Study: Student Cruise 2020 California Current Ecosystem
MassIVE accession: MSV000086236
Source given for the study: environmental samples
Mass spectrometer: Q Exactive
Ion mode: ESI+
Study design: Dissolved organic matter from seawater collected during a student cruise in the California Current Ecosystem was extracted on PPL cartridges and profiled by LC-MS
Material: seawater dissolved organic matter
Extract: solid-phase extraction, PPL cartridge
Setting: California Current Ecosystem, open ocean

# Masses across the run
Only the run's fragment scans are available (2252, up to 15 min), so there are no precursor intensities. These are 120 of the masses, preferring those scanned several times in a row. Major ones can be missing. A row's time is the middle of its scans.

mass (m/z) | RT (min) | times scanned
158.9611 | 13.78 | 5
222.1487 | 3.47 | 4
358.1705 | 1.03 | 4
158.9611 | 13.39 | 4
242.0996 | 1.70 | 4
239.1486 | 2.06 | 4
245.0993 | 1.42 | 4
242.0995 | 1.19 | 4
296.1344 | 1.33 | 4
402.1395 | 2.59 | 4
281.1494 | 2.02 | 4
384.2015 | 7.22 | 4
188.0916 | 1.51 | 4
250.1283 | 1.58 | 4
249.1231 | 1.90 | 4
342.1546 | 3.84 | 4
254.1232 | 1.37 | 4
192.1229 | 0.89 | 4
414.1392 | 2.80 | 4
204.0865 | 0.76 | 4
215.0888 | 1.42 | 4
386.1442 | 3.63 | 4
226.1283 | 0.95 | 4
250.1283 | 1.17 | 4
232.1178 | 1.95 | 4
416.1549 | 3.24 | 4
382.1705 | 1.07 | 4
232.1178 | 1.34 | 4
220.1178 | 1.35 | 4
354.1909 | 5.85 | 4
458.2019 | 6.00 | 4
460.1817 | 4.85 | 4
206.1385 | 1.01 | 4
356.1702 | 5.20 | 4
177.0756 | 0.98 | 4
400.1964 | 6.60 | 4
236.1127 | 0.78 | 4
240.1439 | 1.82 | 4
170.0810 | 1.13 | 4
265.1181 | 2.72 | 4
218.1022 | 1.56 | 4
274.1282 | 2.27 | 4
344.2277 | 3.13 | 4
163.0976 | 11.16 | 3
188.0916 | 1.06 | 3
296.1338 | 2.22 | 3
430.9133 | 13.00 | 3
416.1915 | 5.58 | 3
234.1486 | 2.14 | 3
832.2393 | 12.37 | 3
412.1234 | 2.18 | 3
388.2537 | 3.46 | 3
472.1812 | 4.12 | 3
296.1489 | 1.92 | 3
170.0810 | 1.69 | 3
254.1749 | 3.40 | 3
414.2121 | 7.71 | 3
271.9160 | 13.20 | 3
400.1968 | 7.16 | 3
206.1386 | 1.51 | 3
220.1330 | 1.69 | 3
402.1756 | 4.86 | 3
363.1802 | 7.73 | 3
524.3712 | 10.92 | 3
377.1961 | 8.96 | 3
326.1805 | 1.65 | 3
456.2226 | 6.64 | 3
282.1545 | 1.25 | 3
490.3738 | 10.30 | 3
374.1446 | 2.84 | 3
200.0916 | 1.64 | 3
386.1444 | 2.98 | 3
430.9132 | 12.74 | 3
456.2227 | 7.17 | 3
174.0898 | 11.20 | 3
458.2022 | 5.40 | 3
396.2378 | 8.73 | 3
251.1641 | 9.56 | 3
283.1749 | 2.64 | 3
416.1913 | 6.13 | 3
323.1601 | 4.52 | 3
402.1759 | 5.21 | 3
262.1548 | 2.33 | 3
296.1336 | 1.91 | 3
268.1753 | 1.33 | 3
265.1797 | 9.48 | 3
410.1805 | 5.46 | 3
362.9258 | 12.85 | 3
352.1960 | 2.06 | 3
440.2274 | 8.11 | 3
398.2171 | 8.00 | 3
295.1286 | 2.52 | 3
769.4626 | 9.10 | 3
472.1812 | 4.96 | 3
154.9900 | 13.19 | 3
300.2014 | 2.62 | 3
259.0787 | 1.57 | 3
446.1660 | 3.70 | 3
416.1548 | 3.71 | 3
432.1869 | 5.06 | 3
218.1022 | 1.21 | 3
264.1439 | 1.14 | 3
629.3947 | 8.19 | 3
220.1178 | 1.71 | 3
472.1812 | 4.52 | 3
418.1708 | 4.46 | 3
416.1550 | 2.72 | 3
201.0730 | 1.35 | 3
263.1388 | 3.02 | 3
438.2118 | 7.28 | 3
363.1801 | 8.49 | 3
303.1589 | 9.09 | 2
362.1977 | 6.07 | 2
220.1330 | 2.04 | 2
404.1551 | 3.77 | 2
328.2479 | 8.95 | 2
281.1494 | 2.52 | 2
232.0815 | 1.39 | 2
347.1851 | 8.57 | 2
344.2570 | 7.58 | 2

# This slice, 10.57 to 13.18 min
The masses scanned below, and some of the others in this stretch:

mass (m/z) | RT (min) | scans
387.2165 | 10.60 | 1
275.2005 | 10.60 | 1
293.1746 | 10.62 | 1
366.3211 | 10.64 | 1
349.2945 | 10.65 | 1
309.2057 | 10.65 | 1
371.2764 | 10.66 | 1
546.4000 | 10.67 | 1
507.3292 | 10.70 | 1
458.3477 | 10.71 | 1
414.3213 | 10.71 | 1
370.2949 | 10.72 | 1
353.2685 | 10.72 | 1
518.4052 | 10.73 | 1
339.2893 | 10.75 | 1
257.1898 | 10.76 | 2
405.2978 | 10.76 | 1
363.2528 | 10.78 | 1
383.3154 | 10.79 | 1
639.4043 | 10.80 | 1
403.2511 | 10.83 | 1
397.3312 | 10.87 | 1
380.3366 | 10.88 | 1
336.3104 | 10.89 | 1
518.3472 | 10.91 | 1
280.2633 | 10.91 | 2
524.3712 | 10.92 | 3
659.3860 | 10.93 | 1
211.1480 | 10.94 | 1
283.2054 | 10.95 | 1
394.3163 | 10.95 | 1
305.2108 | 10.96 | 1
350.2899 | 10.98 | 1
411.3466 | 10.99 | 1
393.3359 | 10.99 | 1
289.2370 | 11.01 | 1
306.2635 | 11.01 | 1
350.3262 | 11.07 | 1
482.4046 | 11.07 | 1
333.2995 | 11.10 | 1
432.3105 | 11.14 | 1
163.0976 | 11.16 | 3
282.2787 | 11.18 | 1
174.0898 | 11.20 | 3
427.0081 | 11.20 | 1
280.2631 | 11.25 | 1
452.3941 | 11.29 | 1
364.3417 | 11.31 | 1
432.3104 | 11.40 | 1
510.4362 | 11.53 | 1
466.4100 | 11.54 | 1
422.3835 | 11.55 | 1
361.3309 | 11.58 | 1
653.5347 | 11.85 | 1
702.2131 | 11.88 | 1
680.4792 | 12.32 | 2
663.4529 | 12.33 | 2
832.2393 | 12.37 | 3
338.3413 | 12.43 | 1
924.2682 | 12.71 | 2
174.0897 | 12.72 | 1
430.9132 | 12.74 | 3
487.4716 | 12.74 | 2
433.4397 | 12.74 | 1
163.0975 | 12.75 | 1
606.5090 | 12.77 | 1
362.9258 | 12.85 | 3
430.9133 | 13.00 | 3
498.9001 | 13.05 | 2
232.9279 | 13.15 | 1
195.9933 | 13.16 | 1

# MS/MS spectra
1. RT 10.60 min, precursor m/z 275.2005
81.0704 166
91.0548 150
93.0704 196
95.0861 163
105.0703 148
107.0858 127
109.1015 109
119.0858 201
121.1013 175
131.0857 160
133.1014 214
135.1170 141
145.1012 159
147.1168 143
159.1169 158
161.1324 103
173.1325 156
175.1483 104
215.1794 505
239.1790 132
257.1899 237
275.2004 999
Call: Composition C18H27O2+; not identified further. (p = 1.00).
Peak formulas, by exact mass: 81.0704 C6H9+; 91.0548 C7H7+; 93.0704 C7H9+; 95.0861 C7H11+; 105.0703 C8H9+; 107.0858 C8H11+; 109.1015 C8H13+; 119.0858 C9H11+; 121.1013 C9H13+; 131.0857 C10H11+; 133.1014 C10H13+; 135.1170 C10H15+; 145.1012 C11H13+; 147.1168 C11H15+; 159.1169 C12H15+; 161.1324 C12H17+; 173.1325 C13H17+; 175.1483 C13H19+; 215.1794 C16H23+ loss of C2H4O2; 257.1899 C18H25O+ loss of H2O; 275.2004 C18H27O2+ precursor

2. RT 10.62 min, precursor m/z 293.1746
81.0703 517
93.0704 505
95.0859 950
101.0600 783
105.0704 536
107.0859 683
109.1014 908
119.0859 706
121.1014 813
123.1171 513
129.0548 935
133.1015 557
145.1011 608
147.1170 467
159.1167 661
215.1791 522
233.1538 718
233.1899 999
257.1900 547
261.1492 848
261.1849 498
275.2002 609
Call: Composition C17H25O4+; not identified further. (p = 1.00).
Peak formulas, by exact mass: 81.0703 C6H9+; 93.0704 C7H9+; 95.0859 C7H11+; 101.0600 C5H9O2+; 105.0704 C8H9+; 107.0859 C8H11+; 109.1014 C8H13+; 119.0859 C9H11+; 121.1014 C9H13+; 123.1171 C9H15+; 129.0548 C6H9O3+; 133.1015 C10H13+; 145.1011 C11H13+; 147.1170 C11H15+; 159.1167 C12H15+; 215.1791 C16H23+ loss of CH2O4; 233.1538 C15H21O2+ loss of C2H4O2; 261.1492 C16H21O3+ loss of CH4O

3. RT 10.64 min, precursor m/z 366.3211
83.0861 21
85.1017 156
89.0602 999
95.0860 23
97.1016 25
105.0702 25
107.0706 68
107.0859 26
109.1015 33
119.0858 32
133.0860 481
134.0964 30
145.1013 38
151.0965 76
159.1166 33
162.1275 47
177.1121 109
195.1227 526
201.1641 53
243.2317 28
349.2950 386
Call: [M+NH4]+ of C19H40O5; a weak lead is 2-[2-[2-(2-undecoxyethoxy)ethoxy]ethoxy]ethanol, CCCCCCCCCCCOCCOCCOCCOCCO or something close to it. (p = 0.51). Class: Organooxygen compounds.
Possible structures for C19H40O5 [M+NH4]+ (probability): 2-[2-[2-(2-undecoxyethoxy)ethoxy]ethoxy]ethanol, CCCCCCCCCCCOCCOCCOCCOCCO 27%; something else 73%
Peak formulas, by exact mass: 85.1017 C6H13+; 107.0706 C4H11O3+; 151.0965 C6H15O4+; 162.1275 C11H16N+; 195.1227 C8H19O5+; 201.1641 C15H21+; 349.2950 C19H41O5+ loss of NH3

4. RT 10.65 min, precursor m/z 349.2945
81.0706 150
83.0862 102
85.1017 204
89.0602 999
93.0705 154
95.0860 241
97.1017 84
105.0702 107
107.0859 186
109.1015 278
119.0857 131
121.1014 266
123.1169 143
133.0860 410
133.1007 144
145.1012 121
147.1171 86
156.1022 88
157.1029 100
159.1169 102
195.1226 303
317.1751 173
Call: Elutes with scan 3, and the two masses fit one molecule, C19H40O5, as [M+NH4]+ there and [M+H]+ here. The ion is then C19H41O5+.
Possible structures for C19H40O5 [M+H]+ (probability): 2-[2-[2-(2-undecoxyethoxy)ethoxy]ethoxy]ethanol, CCCCCCCCCCCOCCOCCOCCOCCO 11%; something else 89%
Peak formulas, by exact mass: 81.0706 C6H9+; 83.0862 C6H11+; 85.1017 C6H13+; 93.0705 C7H9+; 95.0860 C7H11+; 97.1017 C7H13+; 105.0702 C8H9+; 107.0859 C8H11+; 109.1015 C8H13+; 119.0857 C9H11+; 121.1014 C9H13+; 123.1169 C9H15+; 133.1007 C10H13+; 145.1012 C11H13+; 147.1171 C11H15+; 159.1169 C12H15+; 195.1226 C8H19O5+

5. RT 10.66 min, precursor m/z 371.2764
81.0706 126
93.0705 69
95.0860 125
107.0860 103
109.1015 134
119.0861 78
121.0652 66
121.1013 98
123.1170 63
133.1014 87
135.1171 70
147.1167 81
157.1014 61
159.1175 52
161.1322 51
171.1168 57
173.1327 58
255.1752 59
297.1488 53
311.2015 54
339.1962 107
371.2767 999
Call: Appears at about the same time as scan 3, and together they fit one molecule, C19H40O5, as [M+NH4]+ there and [M+Na]+ here. That would make the ion C19H40NaO5+.
Peak formulas, by exact mass: 81.0706 C6H9+; 93.0705 C7H9+; 95.0860 C7H11+; 107.0860 C8H11+; 109.1015 C8H13+; 119.0861 C9H11+; 121.0652 C8H9O+; 121.1013 C9H13+; 123.1170 C9H15+; 133.1014 C10H13+; 135.1171 C10H15+; 147.1167 C11H15+; 159.1175 C12H15+; 161.1322 C12H17+; 173.1327 C13H17+; 371.2767 C19H40NaO5+ precursor

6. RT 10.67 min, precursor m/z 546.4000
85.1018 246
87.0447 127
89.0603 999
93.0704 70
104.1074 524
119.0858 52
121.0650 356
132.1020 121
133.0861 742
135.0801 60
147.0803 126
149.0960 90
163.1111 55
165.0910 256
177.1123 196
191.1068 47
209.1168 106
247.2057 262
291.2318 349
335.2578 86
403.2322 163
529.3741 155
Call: Composition C29H56NO8+; not identified further. (p = 1.00). Class: Benzene and substituted derivatives.
Peak formulas, by exact mass: 85.1018 C6H13+; 87.0447 C4H7O2+; 93.0704 C7H9+; 119.0858 C9H11+; 121.0650 C8H9O+; 135.0801 C9H11O+; 147.0803 C10H11O+; 149.0960 C10H13O+; 165.0910 C10H13O2+; 191.1068 C12H15O2+; 209.1168 C12H17O3+; 247.2057 C17H27O+; 291.2318 C19H31O2+; 529.3741 C29H53O8+ loss of NH3

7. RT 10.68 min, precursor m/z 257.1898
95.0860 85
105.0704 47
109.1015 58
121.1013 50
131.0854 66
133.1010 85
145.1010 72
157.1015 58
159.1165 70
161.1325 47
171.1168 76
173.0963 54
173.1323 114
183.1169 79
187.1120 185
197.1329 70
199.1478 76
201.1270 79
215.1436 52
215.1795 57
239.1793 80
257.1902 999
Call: Composition C18H25O+; not identified further. (p = 1.00).
Peak formulas, by exact mass: 95.0860 C7H11+; 105.0704 C8H9+; 109.1015 C8H13+; 121.1013 C9H13+; 131.0854 C10H11+; 133.1010 C10H13+; 145.1010 C11H13+; 157.1015 C12H13+; 159.1165 C12H15+ loss of C6H10O; 161.1325 C12H17+ loss of C6H8O; 171.1168 C13H15+ loss of C5H10O; 173.0963 C12H13O+ loss of C6H12; 173.1323 C13H17+ loss of C5H8O; 183.1169 C14H15+ loss of C4H10O; 187.1120 C13H15O+ loss of C5H10; 197.1329 C15H17+ loss of C3H8O; 199.1478 C15H19+ loss of C3H6O; 201.1270 C14H17O+ loss of C4H8; 215.1436 C15H19O+ loss of C3H6; 215.1795 C16H23+ loss of C2H2O; 239.1793 C18H23+ loss of H2O; 257.1902 C18H25O+ precursor

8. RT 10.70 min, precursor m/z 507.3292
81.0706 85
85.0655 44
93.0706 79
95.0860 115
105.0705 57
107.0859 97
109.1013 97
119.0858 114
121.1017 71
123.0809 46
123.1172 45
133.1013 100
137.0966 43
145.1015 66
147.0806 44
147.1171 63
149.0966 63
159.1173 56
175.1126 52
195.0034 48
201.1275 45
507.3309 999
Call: Composition C29H47O7+; not identified further. (p = 0.97).
Peak formulas, by exact mass: 81.0706 C6H9+; 85.0655 C5H9O+; 93.0706 C7H9+; 95.0860 C7H11+; 105.0705 C8H9+; 107.0859 C8H11+; 109.1013 C8H13+; 119.0858 C9H11+; 121.1017 C9H13+; 123.0809 C8H11O+; 123.1172 C9H15+; 133.1013 C10H13+; 137.0966 C9H13O+; 145.1015 C11H13+; 147.0806 C10H11O+; 147.1171 C11H15+; 149.0966 C10H13O+; 159.1173 C12H15+; 175.1126 C12H15O+; 201.1275 C14H17O+; 507.3309 C29H47O7+ precursor

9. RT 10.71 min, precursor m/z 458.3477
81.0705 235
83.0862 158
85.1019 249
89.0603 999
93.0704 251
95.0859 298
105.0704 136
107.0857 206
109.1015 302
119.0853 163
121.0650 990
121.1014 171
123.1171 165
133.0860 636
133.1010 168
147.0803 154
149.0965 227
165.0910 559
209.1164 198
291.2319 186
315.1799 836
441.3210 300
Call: C25H48NO6+; most likely C25H44O6 as [M+NH4]+. No structure assigned. (p = 0.97).
Possible structures for C25H44O6 [M+NH4]+ (probability): CCCCCCC(C)(C)c1ccc(OCCOCCOCCOCCOCCO)cc1 15%; CCCCCCCCCc1ccc(OCCOCCOCCOCCOCCO)cc1 12%; something else 73%
Peak formulas, by exact mass: 81.0705 C6H9+; 83.0862 C6H11+; 85.1019 C6H13+; 93.0704 C7H9+; 95.0859 C7H11+; 105.0704 C8H9+; 107.0857 C8H11+; 109.1015 C8H13+; 119.0853 C9H11+; 121.0650 C8H9O+; 121.1014 C9H13+; 123.1171 C9H15+; 133.1010 C10H13+; 147.0803 C10H11O+; 149.0965 C10H13O+; 165.0910 C10H13O2+; 441.3210 C25H45O6+ loss of NH3

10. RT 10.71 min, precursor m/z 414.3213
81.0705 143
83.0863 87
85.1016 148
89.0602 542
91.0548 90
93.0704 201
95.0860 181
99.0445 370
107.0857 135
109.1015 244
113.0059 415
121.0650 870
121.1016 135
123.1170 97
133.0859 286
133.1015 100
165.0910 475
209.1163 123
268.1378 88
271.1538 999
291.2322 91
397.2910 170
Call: C23H44NO5+; most likely C23H40O5 as [M+NH4]+. No structure assigned. (p = 0.98).
Peak formulas, by exact mass: 81.0705 C6H9+; 83.0863 C6H11+; 85.1016 C6H13+; 91.0548 C7H7+; 93.0704 C7H9+; 95.0860 C7H11+; 99.0445 C5H7O2+; 107.0857 C8H11+; 109.1015 C8H13+; 121.0650 C8H9O+; 121.1016 C9H13+; 123.1170 C9H15+; 133.1015 C10H13+; 165.0910 C10H13O2+; 271.1538 C14H23O5+

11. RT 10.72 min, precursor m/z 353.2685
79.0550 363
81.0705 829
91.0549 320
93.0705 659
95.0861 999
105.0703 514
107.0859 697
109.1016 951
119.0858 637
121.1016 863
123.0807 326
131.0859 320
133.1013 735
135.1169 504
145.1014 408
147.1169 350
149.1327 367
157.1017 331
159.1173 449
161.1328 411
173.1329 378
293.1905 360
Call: C21H37O4+; most likely C21H36O4 as [M+H]+. No structure assigned. (p = 1.00).
Peak formulas, by exact mass: 79.0550 C6H7+; 81.0705 C6H9+; 91.0549 C7H7+; 93.0705 C7H9+; 95.0861 C7H11+; 105.0703 C8H9+; 107.0859 C8H11+; 109.1016 C8H13+; 119.0858 C9H11+; 121.1016 C9H13+; 123.0807 C8H11O+; 131.0859 C10H11+; 133.1013 C10H13+; 135.1169 C10H15+; 145.1014 C11H13+; 147.1169 C11H15+; 149.1327 C11H17+; 157.1017 C12H13+; 159.1173 C12H15+; 161.1328 C12H17+; 173.1329 C13H17+

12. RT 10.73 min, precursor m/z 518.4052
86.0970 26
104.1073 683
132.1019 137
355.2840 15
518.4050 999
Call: Composition C28H56NO7+; not identified further. (p = 0.98).
Peak formulas, by exact mass: 104.1073 C5H14NO+; 132.1019 C6H14NO2+; 518.4050 C28H56NO7+ precursor

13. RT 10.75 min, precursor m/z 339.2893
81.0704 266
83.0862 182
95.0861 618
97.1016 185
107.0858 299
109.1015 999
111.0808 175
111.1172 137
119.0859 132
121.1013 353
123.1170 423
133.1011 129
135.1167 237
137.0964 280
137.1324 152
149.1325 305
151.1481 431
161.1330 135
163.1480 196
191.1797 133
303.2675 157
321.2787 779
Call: Composition C21H39O3+; not identified further. (p = 0.99).
Peak formulas, by exact mass: 81.0704 C6H9+; 83.0862 C6H11+; 95.0861 C7H11+; 97.1016 C7H13+; 107.0858 C8H11+; 109.1015 C8H13+; 111.0808 C7H11O+; 111.1172 C8H15+; 119.0859 C9H11+; 121.1013 C9H13+; 123.1170 C9H15+; 133.1011 C10H13+; 135.1167 C10H15+; 137.0964 C9H13O+; 137.1324 C10H17+; 149.1325 C11H17+; 151.1481 C11H19+; 161.1330 C12H17+; 163.1480 C12H19+; 191.1797 C14H23+

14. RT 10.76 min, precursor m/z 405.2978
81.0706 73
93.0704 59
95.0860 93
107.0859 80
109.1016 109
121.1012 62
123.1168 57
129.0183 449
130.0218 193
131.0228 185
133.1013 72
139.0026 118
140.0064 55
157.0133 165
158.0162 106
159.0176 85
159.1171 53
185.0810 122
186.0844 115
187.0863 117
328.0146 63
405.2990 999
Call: Composition C23H42NaO4+; not identified further. This ion alone may not settle the call. (p = 0.95).
Peak formulas, by exact mass: 81.0706 C6H9+; 93.0704 C7H9+; 95.0860 C7H11+; 107.0859 C8H11+; 109.1016 C8H13+; 121.1012 C9H13+; 123.1168 C9H15+; 129.0183 C5H5O4+; 133.1013 C10H13+; 159.1171 C12H15+; 185.0810 C9H13O4+; 405.2990 C23H42NaO4+ precursor

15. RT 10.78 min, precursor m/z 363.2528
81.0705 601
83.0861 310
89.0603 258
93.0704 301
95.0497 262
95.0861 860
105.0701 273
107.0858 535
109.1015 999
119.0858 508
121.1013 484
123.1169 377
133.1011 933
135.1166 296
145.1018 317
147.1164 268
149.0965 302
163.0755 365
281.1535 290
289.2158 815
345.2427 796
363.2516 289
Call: C22H35O4+; most likely C22H34O4 as [M+H]+. No structure assigned. (p = 0.84).
Peak formulas, by exact mass: 81.0705 C6H9+; 83.0861 C6H11+; 93.0704 C7H9+; 95.0497 C6H7O+; 95.0861 C7H11+; 105.0701 C8H9+; 107.0858 C8H11+; 109.1015 C8H13+; 119.0858 C9H11+; 121.1013 C9H13+; 123.1169 C9H15+; 133.1011 C10H13+; 135.1166 C10H15+; 145.1018 C11H13+; 147.1164 C11H15+; 149.0965 C10H13O+; 163.0755 C10H11O2+; 345.2427 C22H33O3+ loss of H2O; 363.2516 C22H35O4+ precursor

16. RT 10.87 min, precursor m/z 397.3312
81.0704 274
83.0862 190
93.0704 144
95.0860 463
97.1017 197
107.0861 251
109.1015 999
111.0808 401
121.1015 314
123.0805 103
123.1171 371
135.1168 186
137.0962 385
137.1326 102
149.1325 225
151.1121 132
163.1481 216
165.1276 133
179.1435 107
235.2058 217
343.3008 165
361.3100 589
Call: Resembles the [M+H]+ spectrum of FA 20:2 (m/z 309.2788); the precursor differs by +C4H8O2. Formula C24H44O4, [M+H]+. The formula is firmer than the structure.
Peak formulas, by exact mass: 81.0704 C6H9+; 83.0862 C6H11+; 93.0704 C7H9+; 95.0860 C7H11+; 97.1017 C7H13+; 107.0861 C8H11+; 109.1015 C8H13+; 111.0808 C7H11O+; 121.1015 C9H13+; 123.0805 C8H11O+; 123.1171 C9H15+; 135.1168 C10H15+; 137.0962 C9H13O+; 137.1326 C10H17+; 149.1325 C11H17+; 151.1121 C10H15O+; 163.1481 C12H19+; 361.3100 C24H41O2+ loss of 2 H2O

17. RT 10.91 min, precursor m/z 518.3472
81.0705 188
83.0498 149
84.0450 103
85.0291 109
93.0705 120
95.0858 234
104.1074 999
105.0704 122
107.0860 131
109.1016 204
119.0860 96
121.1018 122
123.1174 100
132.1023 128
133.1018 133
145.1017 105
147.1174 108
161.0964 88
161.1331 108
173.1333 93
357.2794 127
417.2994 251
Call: Composition C30H48NO6+; not identified further. (p = 0.91).
Peak formulas, by exact mass: 81.0705 C6H9+; 83.0498 C5H7O+; 84.0450 C4H6NO+; 85.0291 C4H5O2+; 93.0705 C7H9+; 95.0858 C7H11+; 104.1074 C5H14NO+; 105.0704 C8H9+; 107.0860 C8H11+; 109.1016 C8H13+; 119.0860 C9H11+; 121.1018 C9H13+; 123.1174 C9H15+; 132.1023 C6H14NO2+; 133.1018 C10H13+; 145.1017 C11H13+; 147.1174 C11H15+; 161.0964 C11H13O+; 161.1331 C12H17+; 173.1333 C13H17+; 357.2794 C24H37O2+

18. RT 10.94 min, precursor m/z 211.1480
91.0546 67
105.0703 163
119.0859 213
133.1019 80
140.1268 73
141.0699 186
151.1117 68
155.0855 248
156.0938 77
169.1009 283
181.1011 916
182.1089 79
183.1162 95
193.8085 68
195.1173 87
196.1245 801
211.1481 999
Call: Composition C16H19+; not identified further. (p = 0.99).
Peak formulas, by exact mass: 91.0546 C7H7+; 105.0703 C8H9+; 119.0859 C9H11+ loss of C7H8; 133.1019 C10H13+ loss of C6H6; 141.0699 C11H9+ loss of C5H10; 155.0855 C12H11+ loss of C4H8; 169.1009 C13H13+ loss of C3H6; 181.1011 C14H13+ loss of C2H6; 195.1173 C15H15+ loss of CH4; 196.1245 C15H16+•; 211.1481 C16H19+ precursor

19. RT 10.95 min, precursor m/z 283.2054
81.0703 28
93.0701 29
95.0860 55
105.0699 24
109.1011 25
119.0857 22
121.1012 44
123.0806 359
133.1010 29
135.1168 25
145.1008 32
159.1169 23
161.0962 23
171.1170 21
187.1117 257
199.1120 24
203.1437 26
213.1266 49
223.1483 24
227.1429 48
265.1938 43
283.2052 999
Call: Composition C20H27O+; not identified further. (p = 1.00).
Peak formulas, by exact mass: 81.0703 C6H9+; 93.0701 C7H9+; 95.0860 C7H11+; 105.0699 C8H9+; 109.1011 C8H13+; 119.0857 C9H11+; 121.1012 C9H13+; 123.0806 C8H11O+; 133.1010 C10H13+; 135.1168 C10H15+; 145.1008 C11H13+; 159.1169 C12H15+; 161.0962 C11H13O+; 171.1170 C13H15+; 187.1117 C13H15O+ loss of C7H12; 199.1120 C14H15O+ loss of C6H12; 203.1437 C14H19O+ loss of C6H8; 223.1483 C17H19+ loss of C3H8O; 227.1429 C16H19O+ loss of C4H8; 283.2052 C20H27O+ precursor

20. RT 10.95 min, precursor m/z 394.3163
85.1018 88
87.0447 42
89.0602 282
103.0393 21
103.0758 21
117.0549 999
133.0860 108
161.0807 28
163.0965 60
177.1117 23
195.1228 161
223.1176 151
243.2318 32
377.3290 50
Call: C20H44NO6+; most likely C20H40O6 as [M+NH4]+. No structure assigned. (p = 0.99). Class: Carboxylic acids and derivatives.
Possible structures for C20H40O6 [M+NH4]+ (probability): CCCCCCCCCCCOCCOCCOCCOCC(=O)OC (in silico) 12%; something else 88%
Peak formulas, by exact mass: 85.1018 C6H13+; 87.0447 C4H7O2+; 89.0602 C4H9O2+; 117.0549 C5H9O3+; 133.0860 C6H13O3+; 163.0965 C7H15O4+; 195.1228 C8H19O5+; 223.1176 C9H19O6+

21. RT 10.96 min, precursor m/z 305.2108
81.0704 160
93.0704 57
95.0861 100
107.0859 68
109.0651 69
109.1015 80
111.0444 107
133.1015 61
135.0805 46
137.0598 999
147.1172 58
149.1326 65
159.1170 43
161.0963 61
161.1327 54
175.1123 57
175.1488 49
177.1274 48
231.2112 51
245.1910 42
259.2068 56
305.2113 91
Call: Composition C19H29O3+; not identified further. (p = 0.98).
Peak formulas, by exact mass: 81.0704 C6H9+; 93.0704 C7H9+; 95.0861 C7H11+; 107.0859 C8H11+; 109.0651 C7H9O+; 109.1015 C8H13+; 111.0444 C6H7O2+; 133.1015 C10H13+; 135.0805 C9H11O+; 137.0598 C8H9O2+; 147.1172 C11H15+; 149.1326 C11H17+; 159.1170 C12H15+; 161.0963 C11H13O+; 161.1327 C12H17+; 175.1123 C12H15O+; 175.1488 C13H19+; 177.1274 C12H17O+; 231.2112 C17H27+ loss of C2H2O3; 245.1910 C17H25O+ loss of C2H4O2; 259.2068 C18H27O+ loss of CH2O2; 305.2113 C19H29O3+ precursor

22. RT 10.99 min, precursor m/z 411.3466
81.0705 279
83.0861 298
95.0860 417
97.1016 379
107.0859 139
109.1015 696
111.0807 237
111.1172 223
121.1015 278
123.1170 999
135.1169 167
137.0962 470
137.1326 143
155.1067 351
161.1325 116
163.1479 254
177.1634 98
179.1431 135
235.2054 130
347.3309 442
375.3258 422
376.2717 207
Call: C25H47O4+; most likely C25H46O4 as [M+H]+. No structure assigned. (p = 0.85).
Peak formulas, by exact mass: 81.0705 C6H9+; 83.0861 C6H11+; 95.0860 C7H11+; 97.1016 C7H13+; 107.0859 C8H11+; 109.1015 C8H13+; 111.0807 C7H11O+; 111.1172 C8H15+; 121.1015 C9H13+; 123.1170 C9H15+; 135.1169 C10H15+; 137.0962 C9H13O+; 137.1326 C10H17+; 155.1067 C9H15O2+; 161.1325 C12H17+; 163.1479 C12H19+; 177.1634 C13H21+; 179.1431 C12H19O+; 235.2054 C16H27O+; 347.3309 C24H43O+ loss of CH2O2 + H2O; 375.3258 C25H43O2+ loss of 2 H2O

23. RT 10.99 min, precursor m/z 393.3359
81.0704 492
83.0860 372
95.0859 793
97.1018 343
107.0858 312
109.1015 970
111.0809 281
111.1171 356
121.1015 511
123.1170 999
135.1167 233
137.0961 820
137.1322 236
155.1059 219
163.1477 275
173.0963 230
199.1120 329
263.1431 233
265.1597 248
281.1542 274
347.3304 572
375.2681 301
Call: Composition C25H45O3+; not identified further. (p = 0.99).
Peak formulas, by exact mass: 81.0704 C6H9+; 83.0860 C6H11+; 95.0859 C7H11+; 97.1018 C7H13+; 107.0858 C8H11+; 109.1015 C8H13+; 111.0809 C7H11O+; 111.1171 C8H15+; 121.1015 C9H13+; 123.1170 C9H15+; 135.1167 C10H15+; 137.0961 C9H13O+; 137.1322 C10H17+; 163.1477 C12H19+; 173.0963 C12H13O+

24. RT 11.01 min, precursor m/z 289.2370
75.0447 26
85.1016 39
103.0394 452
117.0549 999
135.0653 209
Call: C16H33O4+; most likely C16H32O4 as [M+H]+. No structure assigned. (p = 0.96).
Peak formulas, by exact mass: 103.0394 C4H7O3+; 117.0549 C5H9O3+; 135.0653 C5H11O4+

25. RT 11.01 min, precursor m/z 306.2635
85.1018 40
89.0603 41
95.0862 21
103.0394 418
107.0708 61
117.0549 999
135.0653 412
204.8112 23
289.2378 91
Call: Comes out with scan 24, and together they fit one molecule, C16H32O4, as [M+H]+ there and [M+NH4]+ here. So this ion is probably C16H36NO4+.
Peak formulas, by exact mass: 85.1018 C6H13+; 103.0394 C4H7O3+; 107.0708 C4H11O3+; 117.0549 C5H9O3+; 135.0653 C5H11O4+; 289.2378 C16H33O4+ loss of NH3

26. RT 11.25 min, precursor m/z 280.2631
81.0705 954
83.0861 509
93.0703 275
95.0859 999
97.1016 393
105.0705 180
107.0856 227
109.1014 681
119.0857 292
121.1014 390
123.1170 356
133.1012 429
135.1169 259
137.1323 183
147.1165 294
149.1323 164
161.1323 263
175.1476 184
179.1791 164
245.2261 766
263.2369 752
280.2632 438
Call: Probably FA 18:2 amide, C18H33NO, as [M+H]+. (p = 0.79).
Peak formulas, by exact mass: 81.0705 C6H9+; 83.0861 C6H11+; 93.0703 C7H9+; 95.0859 C7H11+; 97.1016 C7H13+; 105.0705 C8H9+; 107.0856 C8H11+; 109.1014 C8H13+; 119.0857 C9H11+; 121.1014 C9H13+; 123.1170 C9H15+; 133.1012 C10H13+; 135.1169 C10H15+; 137.1323 C10H17+; 147.1165 C11H15+; 149.1323 C11H17+; 179.1791 C13H23+; 245.2261 C18H29+ loss of H2O + NH3; 263.2369 C18H31O+ loss of NH3; 280.2632 C18H34NO+ precursor

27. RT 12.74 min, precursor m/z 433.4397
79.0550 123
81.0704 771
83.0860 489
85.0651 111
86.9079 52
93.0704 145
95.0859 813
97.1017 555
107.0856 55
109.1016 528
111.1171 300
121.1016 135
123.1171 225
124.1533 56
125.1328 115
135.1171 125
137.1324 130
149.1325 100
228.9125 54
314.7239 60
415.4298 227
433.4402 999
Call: Composition C30H57O+; not identified further. (p = 0.98).
Peak formulas, by exact mass: 79.0550 C6H7+; 81.0704 C6H9+; 83.0860 C6H11+; 85.0651 C5H9O+; 93.0704 C7H9+; 95.0859 C7H11+; 97.1017 C7H13+; 107.0856 C8H11+; 109.1016 C8H13+; 111.1171 C8H15+; 121.1016 C9H13+; 123.1171 C9H15+; 125.1328 C9H17+; 135.1171 C10H15+; 137.1324 C10H17+; 149.1325 C11H17+; 415.4298 C30H55+ loss of H2O; 433.4402 C30H57O+ precursor

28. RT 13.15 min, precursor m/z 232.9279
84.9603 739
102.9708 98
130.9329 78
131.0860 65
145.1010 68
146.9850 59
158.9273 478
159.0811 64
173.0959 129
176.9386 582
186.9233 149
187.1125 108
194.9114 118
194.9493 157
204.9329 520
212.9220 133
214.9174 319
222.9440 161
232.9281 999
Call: Likely inorganic or metal-containing ion. (p = 0.80)

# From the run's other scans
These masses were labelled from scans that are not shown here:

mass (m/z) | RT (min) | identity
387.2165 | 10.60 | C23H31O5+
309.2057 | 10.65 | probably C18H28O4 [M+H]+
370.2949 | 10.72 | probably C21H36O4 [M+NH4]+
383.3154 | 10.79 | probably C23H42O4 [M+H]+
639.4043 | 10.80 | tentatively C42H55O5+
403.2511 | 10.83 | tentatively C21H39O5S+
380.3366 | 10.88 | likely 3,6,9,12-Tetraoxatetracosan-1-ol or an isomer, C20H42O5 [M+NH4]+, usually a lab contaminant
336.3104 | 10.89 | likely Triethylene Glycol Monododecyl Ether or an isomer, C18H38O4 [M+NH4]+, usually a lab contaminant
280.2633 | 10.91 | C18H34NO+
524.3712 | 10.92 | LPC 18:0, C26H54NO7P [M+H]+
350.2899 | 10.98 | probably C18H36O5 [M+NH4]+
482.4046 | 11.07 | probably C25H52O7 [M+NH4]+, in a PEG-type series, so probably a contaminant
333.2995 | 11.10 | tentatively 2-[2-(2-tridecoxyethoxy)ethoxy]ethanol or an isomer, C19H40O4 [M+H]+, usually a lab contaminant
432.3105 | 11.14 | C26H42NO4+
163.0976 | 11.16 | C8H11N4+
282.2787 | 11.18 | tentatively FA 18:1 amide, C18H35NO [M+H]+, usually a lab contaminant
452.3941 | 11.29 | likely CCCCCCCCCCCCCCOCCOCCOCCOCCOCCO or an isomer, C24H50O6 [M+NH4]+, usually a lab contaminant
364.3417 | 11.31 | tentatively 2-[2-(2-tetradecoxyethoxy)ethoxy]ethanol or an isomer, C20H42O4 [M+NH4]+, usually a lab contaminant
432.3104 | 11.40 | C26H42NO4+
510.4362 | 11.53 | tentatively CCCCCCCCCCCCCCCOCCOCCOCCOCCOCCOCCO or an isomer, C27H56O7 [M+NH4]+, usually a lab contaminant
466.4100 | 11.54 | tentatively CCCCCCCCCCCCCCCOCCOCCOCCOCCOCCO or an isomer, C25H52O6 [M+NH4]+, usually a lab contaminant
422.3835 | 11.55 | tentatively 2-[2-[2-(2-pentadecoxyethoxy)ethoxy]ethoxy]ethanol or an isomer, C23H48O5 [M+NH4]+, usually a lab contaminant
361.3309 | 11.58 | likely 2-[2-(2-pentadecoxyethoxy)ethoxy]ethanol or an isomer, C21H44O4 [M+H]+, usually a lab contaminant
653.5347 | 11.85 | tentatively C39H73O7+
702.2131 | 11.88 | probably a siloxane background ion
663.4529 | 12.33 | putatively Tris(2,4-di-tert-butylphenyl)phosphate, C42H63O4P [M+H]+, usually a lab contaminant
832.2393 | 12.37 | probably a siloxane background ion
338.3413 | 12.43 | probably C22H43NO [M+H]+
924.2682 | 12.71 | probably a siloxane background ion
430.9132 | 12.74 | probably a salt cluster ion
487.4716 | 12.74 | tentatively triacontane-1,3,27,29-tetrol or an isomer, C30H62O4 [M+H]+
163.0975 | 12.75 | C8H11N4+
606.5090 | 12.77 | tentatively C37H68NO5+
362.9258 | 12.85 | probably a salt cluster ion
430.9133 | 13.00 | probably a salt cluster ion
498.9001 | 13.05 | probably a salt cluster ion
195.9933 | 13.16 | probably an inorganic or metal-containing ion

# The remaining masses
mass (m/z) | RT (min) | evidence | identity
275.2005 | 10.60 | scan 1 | C18H27O2+
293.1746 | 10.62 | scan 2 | C17H25O4+
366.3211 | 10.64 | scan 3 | tentatively 2-[2-[2-(2-undecoxyethoxy)ethoxy]ethoxy]ethanol or an isomer, C19H40O5 [M+NH4]+, usually a lab contaminant
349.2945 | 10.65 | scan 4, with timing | probably [M+H]+ of the molecule that gives 366.3211 (C19H40O5), usually a lab contaminant
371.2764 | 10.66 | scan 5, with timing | probably [M+Na]+ of the molecule that gives 366.3211 (C19H40O5), usually a lab contaminant
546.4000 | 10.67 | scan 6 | C29H56NO8+
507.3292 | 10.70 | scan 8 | C29H47O7+
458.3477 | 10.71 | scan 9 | probably C25H44O6 [M+NH4]+
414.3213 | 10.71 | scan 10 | probably C23H40O5 [M+NH4]+
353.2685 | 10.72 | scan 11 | probably C21H36O4 [M+H]+
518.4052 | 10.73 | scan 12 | C28H56NO7+
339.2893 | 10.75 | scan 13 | C21H39O3+
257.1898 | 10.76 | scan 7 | C18H25O+
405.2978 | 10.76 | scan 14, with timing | probably [M+Na]+ of the molecule that gives 383.3154 (C23H42O4)
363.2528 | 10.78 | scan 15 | probably C22H34O4 [M+H]+
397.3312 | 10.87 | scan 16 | probably C24H44O4 [M+H]+
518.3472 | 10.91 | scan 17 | C30H48NO6+
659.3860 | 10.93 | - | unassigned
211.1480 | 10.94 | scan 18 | C16H19+
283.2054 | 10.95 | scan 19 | C20H27O+
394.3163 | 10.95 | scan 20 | probably C20H40O6 [M+NH4]+
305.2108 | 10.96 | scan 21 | C19H29O3+
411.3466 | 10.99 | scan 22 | probably C25H46O4 [M+H]+
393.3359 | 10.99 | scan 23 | C25H45O3+
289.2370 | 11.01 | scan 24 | probably C16H32O4 [M+H]+
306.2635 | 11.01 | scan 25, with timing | probably [M+NH4]+ of the molecule that gives 289.2370 (C16H32O4)
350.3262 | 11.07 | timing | probably [M+NH4]+ of the molecule that gives 333.2995 (tentatively 2-[2-(2-tridecoxyethoxy)ethoxy]ethanol or an isomer), usually a lab contaminant
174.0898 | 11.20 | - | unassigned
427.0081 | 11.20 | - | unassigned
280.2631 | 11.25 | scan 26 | likely FA 18:2 amide, C18H33NO [M+H]+
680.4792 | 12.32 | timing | probably [M+NH4]+ of the molecule that gives 663.4529 (putatively Tris(2,4-di-tert-butylphenyl)phosphate), usually a lab contaminant
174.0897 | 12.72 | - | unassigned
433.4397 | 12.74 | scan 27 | C30H57O+
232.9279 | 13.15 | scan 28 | probably an inorganic or metal-containing ion

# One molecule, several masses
- At 10.64 min, 3 masses probably come from one molecule, tentatively 2-[2-[2-(2-undecoxyethoxy)ethoxy]ethoxy]ethanol or an isomer (C19H40O5), usually a lab contaminant: 366.3211 [M+NH4]+, 349.2945 [M+H]+ and 371.2764 [M+Na]+.
- At 10.79 min, 2 masses probably come from one molecule, C23H42O4: 383.3154 [M+H]+ and 405.2978 [M+Na]+.
- At 11.01 min, 2 masses probably come from one molecule, C16H32O4: 289.2370 [M+H]+ and 306.2635 [M+NH4]+.
- At 11.10 min, 2 masses probably come from one molecule, tentatively 2-[2-(2-tridecoxyethoxy)ethoxy]ethanol or an isomer (C19H40O4), usually a lab contaminant: 333.2995 [M+H]+ and 350.3262 [M+NH4]+.
- At 12.33 min, 2 masses probably come from one molecule, putatively Tris(2,4-di-tert-butylphenyl)phosphate (C42H63O4P), usually a lab contaminant: 663.4529 [M+H]+ and 680.4792 [M+NH4]+.